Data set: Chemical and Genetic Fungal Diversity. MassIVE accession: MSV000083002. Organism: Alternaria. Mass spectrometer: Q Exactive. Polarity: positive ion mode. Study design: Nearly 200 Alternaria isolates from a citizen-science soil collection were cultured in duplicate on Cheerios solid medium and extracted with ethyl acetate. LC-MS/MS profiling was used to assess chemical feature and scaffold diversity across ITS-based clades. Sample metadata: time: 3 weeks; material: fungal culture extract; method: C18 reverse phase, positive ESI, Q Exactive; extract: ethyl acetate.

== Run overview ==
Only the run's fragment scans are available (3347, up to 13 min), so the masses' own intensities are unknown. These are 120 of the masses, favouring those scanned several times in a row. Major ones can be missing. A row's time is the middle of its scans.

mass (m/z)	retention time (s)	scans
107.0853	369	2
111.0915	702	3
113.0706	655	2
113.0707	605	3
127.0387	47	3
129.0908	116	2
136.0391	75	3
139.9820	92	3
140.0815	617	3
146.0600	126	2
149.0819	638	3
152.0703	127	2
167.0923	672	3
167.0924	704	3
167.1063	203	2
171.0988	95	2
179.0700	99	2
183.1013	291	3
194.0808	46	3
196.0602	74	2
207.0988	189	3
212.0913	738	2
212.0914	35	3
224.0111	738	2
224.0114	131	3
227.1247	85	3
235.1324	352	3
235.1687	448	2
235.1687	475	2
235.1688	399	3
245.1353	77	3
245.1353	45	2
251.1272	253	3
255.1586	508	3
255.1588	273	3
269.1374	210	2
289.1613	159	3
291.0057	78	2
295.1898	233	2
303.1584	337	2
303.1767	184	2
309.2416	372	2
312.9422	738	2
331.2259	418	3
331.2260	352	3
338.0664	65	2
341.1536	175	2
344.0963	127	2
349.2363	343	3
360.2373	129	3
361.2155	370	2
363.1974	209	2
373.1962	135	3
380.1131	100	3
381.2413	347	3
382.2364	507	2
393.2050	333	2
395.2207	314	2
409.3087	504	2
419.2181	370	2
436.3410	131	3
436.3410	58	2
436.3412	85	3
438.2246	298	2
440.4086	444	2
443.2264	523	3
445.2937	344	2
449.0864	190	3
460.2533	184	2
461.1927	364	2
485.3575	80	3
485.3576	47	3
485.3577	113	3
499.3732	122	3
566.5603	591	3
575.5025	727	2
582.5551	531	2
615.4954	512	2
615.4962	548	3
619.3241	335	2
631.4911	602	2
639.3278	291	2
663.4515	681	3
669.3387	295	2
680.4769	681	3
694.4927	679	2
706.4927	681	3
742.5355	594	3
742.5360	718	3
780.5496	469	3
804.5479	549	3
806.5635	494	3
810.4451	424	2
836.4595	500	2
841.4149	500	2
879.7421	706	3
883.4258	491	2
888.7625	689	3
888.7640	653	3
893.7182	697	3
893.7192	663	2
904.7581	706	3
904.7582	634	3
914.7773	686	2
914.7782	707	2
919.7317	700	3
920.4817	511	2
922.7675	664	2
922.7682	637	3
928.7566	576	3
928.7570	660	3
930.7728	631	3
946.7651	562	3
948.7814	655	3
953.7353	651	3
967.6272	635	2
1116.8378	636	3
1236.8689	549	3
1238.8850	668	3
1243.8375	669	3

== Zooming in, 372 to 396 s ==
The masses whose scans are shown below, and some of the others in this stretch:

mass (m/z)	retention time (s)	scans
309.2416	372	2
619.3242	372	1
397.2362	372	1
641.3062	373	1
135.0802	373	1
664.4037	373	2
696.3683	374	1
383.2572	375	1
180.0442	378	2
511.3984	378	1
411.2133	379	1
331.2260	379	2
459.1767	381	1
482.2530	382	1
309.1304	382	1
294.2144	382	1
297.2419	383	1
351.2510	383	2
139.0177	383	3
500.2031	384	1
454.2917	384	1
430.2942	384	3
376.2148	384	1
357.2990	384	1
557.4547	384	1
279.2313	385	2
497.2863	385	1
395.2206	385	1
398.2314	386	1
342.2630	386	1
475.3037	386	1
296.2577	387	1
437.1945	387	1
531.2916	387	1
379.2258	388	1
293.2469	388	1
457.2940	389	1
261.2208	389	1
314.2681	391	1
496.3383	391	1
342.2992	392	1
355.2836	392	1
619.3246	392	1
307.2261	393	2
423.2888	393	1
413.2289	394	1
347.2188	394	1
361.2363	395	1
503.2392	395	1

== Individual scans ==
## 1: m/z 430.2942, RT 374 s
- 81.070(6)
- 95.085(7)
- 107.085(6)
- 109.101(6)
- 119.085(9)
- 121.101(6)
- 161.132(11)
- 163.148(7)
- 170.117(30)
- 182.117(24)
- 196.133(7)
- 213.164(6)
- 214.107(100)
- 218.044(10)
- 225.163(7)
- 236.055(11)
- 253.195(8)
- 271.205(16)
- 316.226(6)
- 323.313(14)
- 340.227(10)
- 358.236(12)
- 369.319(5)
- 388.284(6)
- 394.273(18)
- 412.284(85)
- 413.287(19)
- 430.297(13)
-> Losses: H2O (water) to 412.284. [M+H]+ of C26H39NO4; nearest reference CCC(C)c1c(O)c(C(=O)C2C3C(C)CC(C)CC3C=CC2C2(C)OC2C)c(O)n1C, or a close isomer.

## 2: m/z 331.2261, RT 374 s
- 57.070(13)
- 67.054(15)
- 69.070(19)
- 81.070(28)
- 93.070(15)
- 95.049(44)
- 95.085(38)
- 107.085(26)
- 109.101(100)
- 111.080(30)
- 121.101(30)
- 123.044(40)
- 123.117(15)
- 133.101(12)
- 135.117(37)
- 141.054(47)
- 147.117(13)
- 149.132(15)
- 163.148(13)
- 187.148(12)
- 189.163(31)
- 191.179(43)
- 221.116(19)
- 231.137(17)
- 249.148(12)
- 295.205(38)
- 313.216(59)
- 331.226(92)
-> Fragments: 313.216 C21H29O2+, 109.101 C8H13+. Ion formula C21H31O3+; adduct and structure open.

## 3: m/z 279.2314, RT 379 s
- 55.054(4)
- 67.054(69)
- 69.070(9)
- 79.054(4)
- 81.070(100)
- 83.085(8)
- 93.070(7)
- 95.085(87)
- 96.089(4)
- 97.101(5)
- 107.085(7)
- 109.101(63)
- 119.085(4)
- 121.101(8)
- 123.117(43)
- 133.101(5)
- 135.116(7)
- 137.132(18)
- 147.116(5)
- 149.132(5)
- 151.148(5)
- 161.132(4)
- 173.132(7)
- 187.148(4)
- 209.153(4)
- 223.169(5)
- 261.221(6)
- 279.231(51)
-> Ion formula C18H31O2+; adduct and structure open.

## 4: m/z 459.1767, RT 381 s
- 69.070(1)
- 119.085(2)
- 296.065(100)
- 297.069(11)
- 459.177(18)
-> Ion C26H28NaO6+, likely [M+Na]+ of C26H28O6; structure open.

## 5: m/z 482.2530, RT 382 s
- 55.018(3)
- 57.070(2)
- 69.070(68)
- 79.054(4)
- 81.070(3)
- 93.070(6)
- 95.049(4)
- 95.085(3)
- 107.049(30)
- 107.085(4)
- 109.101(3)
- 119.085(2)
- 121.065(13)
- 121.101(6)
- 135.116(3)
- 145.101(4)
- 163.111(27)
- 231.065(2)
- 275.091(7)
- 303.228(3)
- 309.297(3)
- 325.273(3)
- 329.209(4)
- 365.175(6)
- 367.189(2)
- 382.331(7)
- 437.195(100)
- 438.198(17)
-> Mass differences fit C2H7N to 437.195. Best ion formula, uncertain: C28H36NO6+.

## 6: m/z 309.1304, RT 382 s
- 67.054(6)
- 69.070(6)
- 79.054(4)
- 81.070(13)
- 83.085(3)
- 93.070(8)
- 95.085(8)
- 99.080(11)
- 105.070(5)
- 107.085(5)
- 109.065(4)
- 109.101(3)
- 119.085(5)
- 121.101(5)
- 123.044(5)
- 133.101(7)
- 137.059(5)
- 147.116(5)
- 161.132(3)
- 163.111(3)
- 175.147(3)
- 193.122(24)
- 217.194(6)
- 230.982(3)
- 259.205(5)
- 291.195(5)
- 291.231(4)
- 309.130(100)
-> Best ion formula, uncertain: C14H22NaO6+. A better scan would help confirm this.

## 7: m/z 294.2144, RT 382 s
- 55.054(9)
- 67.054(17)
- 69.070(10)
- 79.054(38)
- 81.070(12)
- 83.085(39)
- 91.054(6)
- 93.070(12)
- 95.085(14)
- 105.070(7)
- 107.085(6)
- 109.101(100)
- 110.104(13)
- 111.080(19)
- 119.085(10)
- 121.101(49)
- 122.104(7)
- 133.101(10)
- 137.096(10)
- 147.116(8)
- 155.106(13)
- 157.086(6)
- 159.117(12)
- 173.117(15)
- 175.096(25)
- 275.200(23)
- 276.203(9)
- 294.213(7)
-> By mass alone: 111.080 C7H11O+, 109.101 C8H13+, 83.085 C6H11+, 79.054 C6H7+, 67.054 C5H7+.

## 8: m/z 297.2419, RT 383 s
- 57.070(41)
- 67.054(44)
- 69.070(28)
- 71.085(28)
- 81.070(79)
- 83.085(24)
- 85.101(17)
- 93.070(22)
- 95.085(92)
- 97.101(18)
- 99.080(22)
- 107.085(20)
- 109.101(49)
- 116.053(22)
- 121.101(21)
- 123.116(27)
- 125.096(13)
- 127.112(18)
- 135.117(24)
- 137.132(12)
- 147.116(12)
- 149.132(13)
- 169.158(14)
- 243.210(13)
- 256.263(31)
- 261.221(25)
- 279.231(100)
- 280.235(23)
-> Assigned product ions: 279.231 C18H31O2+, 95.085 C7H11+. Ion formula C18H33O3+; adduct and structure open.

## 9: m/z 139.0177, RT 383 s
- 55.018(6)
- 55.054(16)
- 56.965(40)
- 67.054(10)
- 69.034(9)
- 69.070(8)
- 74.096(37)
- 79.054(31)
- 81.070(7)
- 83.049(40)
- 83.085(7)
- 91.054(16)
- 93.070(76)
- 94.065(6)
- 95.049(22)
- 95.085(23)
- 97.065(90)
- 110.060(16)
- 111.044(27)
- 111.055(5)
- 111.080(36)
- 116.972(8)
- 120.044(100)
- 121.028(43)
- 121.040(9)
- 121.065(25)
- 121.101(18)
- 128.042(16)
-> Probably not a sample metabolite as such: calcium adduct ion, CaC4H7N2O+. A better scan would help confirm this.

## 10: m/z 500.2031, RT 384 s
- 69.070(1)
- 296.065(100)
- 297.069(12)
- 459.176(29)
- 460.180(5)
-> Best ion formula, uncertain: C28H31NNaO6+. Another ion of the same compound would help confirm this.

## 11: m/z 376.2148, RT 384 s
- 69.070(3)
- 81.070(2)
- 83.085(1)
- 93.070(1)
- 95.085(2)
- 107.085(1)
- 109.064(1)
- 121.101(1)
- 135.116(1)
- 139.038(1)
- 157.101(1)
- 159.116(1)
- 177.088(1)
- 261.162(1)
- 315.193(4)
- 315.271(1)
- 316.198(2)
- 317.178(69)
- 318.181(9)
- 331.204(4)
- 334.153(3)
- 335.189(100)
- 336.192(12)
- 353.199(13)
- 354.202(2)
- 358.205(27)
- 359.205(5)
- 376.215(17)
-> Mass differences fit H2O to 358.205. Tentative formulas, best first: C18H34NO5S+ 0.31.

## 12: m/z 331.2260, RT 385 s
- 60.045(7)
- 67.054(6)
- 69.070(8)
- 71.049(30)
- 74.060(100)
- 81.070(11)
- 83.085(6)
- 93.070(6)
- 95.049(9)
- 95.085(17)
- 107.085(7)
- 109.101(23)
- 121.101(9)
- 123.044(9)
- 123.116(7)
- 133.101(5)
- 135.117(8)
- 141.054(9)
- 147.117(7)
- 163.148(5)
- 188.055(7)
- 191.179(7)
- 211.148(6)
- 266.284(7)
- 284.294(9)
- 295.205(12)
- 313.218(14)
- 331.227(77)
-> Mass differences fit 2 H2O to 295.205. Fragments: 295.205 C21H27O+, 109.101 C8H13+, 95.085 C7H11+, 71.049 C4H7O+. Ion formula C21H31O3+; adduct and structure open.

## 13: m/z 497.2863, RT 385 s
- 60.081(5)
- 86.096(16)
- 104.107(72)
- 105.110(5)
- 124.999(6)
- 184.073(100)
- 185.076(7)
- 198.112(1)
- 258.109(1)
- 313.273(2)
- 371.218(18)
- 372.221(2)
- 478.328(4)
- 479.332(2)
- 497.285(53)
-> By mass alone: 104.107 C5H14NO+, 86.096 C5H12N+, 60.081 C3H10N+.

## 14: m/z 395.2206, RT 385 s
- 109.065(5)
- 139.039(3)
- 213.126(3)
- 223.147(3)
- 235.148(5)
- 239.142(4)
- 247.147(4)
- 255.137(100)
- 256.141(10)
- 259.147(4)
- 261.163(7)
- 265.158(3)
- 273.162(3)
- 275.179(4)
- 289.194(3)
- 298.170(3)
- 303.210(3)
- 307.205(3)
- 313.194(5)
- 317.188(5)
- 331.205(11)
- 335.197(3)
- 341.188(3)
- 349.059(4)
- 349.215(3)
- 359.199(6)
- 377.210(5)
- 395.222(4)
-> Ion formula C25H31O4+; adduct and structure open.

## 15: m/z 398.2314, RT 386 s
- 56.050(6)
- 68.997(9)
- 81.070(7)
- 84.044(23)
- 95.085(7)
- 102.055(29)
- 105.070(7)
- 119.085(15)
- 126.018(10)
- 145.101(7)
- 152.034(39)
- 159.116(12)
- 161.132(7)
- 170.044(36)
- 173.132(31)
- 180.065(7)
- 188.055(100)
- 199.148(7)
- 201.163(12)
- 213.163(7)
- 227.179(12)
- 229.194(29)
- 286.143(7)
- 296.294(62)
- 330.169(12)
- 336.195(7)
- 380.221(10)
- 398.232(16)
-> Mass differences fit C5H8 to 330.169. Fragments: 229.194 C17H25+, 173.132 C13H17+, 170.044 C7H8NO4+, 152.034 C7H6NO3+, 102.055 C4H8NO2+, 84.044 C4H6NO+. Ion C24H32NO4+, likely [M+H]+ of C24H31NO4; structure open.
Chance of each structure for C24H31NO4 [M+H]+: Altercrasin E, CC=CC1C=C2C=CC3CC(C)CCC3C2(C)C(=O)C12C(=O)NC(C(C)O)C2=O, p=15% | CC=CC=CC1C=CC2CC(C)C=CC2C1(C)C(O)=C1C(=O)NC(C(C)O)C1=O (in silico), p=10% | other, p=75%

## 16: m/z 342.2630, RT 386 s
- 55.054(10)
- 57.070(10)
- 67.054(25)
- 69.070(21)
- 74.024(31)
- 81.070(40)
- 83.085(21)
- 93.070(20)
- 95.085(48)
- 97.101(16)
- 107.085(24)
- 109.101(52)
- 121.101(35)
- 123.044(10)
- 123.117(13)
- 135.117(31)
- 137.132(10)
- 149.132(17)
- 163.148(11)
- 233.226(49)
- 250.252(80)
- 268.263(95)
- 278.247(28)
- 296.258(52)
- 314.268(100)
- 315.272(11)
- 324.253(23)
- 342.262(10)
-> Fragment formulas: 314.268 C18H36NO3+, 268.263 C17H34NO+, 250.252 C17H32N+. Ion formula C19H36NO4+; adduct and structure open.

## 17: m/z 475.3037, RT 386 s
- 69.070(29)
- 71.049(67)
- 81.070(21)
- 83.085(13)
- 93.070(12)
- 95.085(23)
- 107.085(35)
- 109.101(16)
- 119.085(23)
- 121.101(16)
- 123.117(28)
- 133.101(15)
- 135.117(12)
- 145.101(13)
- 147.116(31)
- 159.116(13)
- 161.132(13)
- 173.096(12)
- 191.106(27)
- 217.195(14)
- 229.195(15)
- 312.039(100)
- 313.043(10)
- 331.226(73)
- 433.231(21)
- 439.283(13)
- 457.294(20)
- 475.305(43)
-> Mass differences fit H2O to 457.294, 2 H2O to 439.283. Fragments: 331.226 C21H31O3+, 71.049 C4H7O+. Ion formula C28H43O6+; adduct and structure open.

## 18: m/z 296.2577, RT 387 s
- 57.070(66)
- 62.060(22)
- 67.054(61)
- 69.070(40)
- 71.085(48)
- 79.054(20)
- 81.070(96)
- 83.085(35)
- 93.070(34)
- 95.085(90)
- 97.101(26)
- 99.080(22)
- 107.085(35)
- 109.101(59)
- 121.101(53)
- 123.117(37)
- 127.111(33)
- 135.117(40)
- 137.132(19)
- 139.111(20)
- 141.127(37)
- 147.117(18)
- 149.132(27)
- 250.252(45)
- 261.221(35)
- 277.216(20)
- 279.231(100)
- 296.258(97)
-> Peaks explained: 279.231 C18H31O2+, 109.101 C8H13+, 95.085 C7H11+, 81.070 C6H9+, 67.054 C5H7+, 57.070 C4H9+. Ion formula C18H34NO2+; adduct and structure open.

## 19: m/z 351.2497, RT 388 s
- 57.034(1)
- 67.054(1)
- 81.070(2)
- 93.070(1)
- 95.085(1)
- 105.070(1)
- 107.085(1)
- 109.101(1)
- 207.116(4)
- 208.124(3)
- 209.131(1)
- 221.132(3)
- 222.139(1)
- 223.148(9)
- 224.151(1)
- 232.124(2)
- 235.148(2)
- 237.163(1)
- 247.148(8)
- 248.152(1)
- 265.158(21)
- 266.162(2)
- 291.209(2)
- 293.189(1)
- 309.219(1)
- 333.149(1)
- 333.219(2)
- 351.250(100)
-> By mass alone: 109.101 C8H13+, 107.085 C8H11+, 95.085 C7H11+, 81.070 C6H9+, 57.034 C3H5O+.

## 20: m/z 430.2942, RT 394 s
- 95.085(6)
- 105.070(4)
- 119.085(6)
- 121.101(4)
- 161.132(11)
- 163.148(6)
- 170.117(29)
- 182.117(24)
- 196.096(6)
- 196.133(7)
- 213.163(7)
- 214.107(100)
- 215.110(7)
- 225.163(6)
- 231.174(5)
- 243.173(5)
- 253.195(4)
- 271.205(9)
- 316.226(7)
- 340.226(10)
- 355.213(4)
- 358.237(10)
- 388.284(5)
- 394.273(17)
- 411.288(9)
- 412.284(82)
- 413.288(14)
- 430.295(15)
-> Losses: H2O (water) to 412.284. [M+H]+ of C26H39NO4; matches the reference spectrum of CCC(C)c1c(O)c(C(=O)C2C3C(C)CC(C)CC3C=CC2C2(C)OC2C)c(O)n1C.

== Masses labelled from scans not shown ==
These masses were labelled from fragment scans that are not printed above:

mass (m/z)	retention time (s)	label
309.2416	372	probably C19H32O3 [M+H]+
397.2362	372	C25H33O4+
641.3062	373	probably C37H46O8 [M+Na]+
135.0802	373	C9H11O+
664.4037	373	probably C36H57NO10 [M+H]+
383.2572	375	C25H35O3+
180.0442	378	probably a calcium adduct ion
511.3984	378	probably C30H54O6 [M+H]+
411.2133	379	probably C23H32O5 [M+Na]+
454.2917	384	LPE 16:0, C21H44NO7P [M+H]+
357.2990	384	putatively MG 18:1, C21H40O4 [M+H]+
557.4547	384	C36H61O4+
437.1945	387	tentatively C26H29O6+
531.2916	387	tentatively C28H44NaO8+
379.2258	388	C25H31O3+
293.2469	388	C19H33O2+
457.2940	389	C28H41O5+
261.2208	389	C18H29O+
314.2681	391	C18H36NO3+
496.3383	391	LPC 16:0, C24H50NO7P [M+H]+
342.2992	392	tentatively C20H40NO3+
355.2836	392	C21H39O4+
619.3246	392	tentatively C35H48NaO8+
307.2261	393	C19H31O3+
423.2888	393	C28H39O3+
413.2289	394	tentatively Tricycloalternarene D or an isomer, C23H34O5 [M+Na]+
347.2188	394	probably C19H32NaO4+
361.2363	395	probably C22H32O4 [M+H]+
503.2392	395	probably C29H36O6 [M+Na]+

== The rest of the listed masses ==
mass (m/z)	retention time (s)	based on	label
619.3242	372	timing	probably [M+H]+ of the molecule that gives 641.3062 (C37H46O8)
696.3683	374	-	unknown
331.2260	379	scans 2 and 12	C21H31O3+
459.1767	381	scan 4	probably C26H28O6 [M+Na]+
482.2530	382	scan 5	tentatively C28H36NO6+
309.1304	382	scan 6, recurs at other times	tentatively C14H22NaO6+ (perhaps background, or a peak's tail)
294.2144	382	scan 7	unknown
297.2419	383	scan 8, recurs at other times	C18H33O3+ (perhaps background, or a peak's tail)
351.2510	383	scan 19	unknown
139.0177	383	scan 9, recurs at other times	probably a calcium adduct ion (perhaps background, or a peak's tail)
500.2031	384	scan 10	tentatively C28H31NNaO6+
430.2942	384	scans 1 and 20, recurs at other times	putatively CCC(C)c1c(O)c(C(=O)C2C3C(C)CC(C)CC3C=CC2C2(C)OC2C)c(O)n1C, C26H39NO4 [M+H]+ (perhaps background, or a peak's tail)
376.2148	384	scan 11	unknown
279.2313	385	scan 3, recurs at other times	C18H31O2+ (perhaps background, or a peak's tail)
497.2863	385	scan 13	unknown
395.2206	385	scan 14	C25H31O4+
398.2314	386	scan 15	probably C24H31NO4 [M+H]+
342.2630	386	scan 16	C19H36NO4+
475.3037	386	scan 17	C28H43O6+
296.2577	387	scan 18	C18H34NO2+

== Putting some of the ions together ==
- At 373 s, 2 masses probably come from one molecule, C37H46O8: 641.3062 [M+Na]+ and 619.3242 [M+H]+.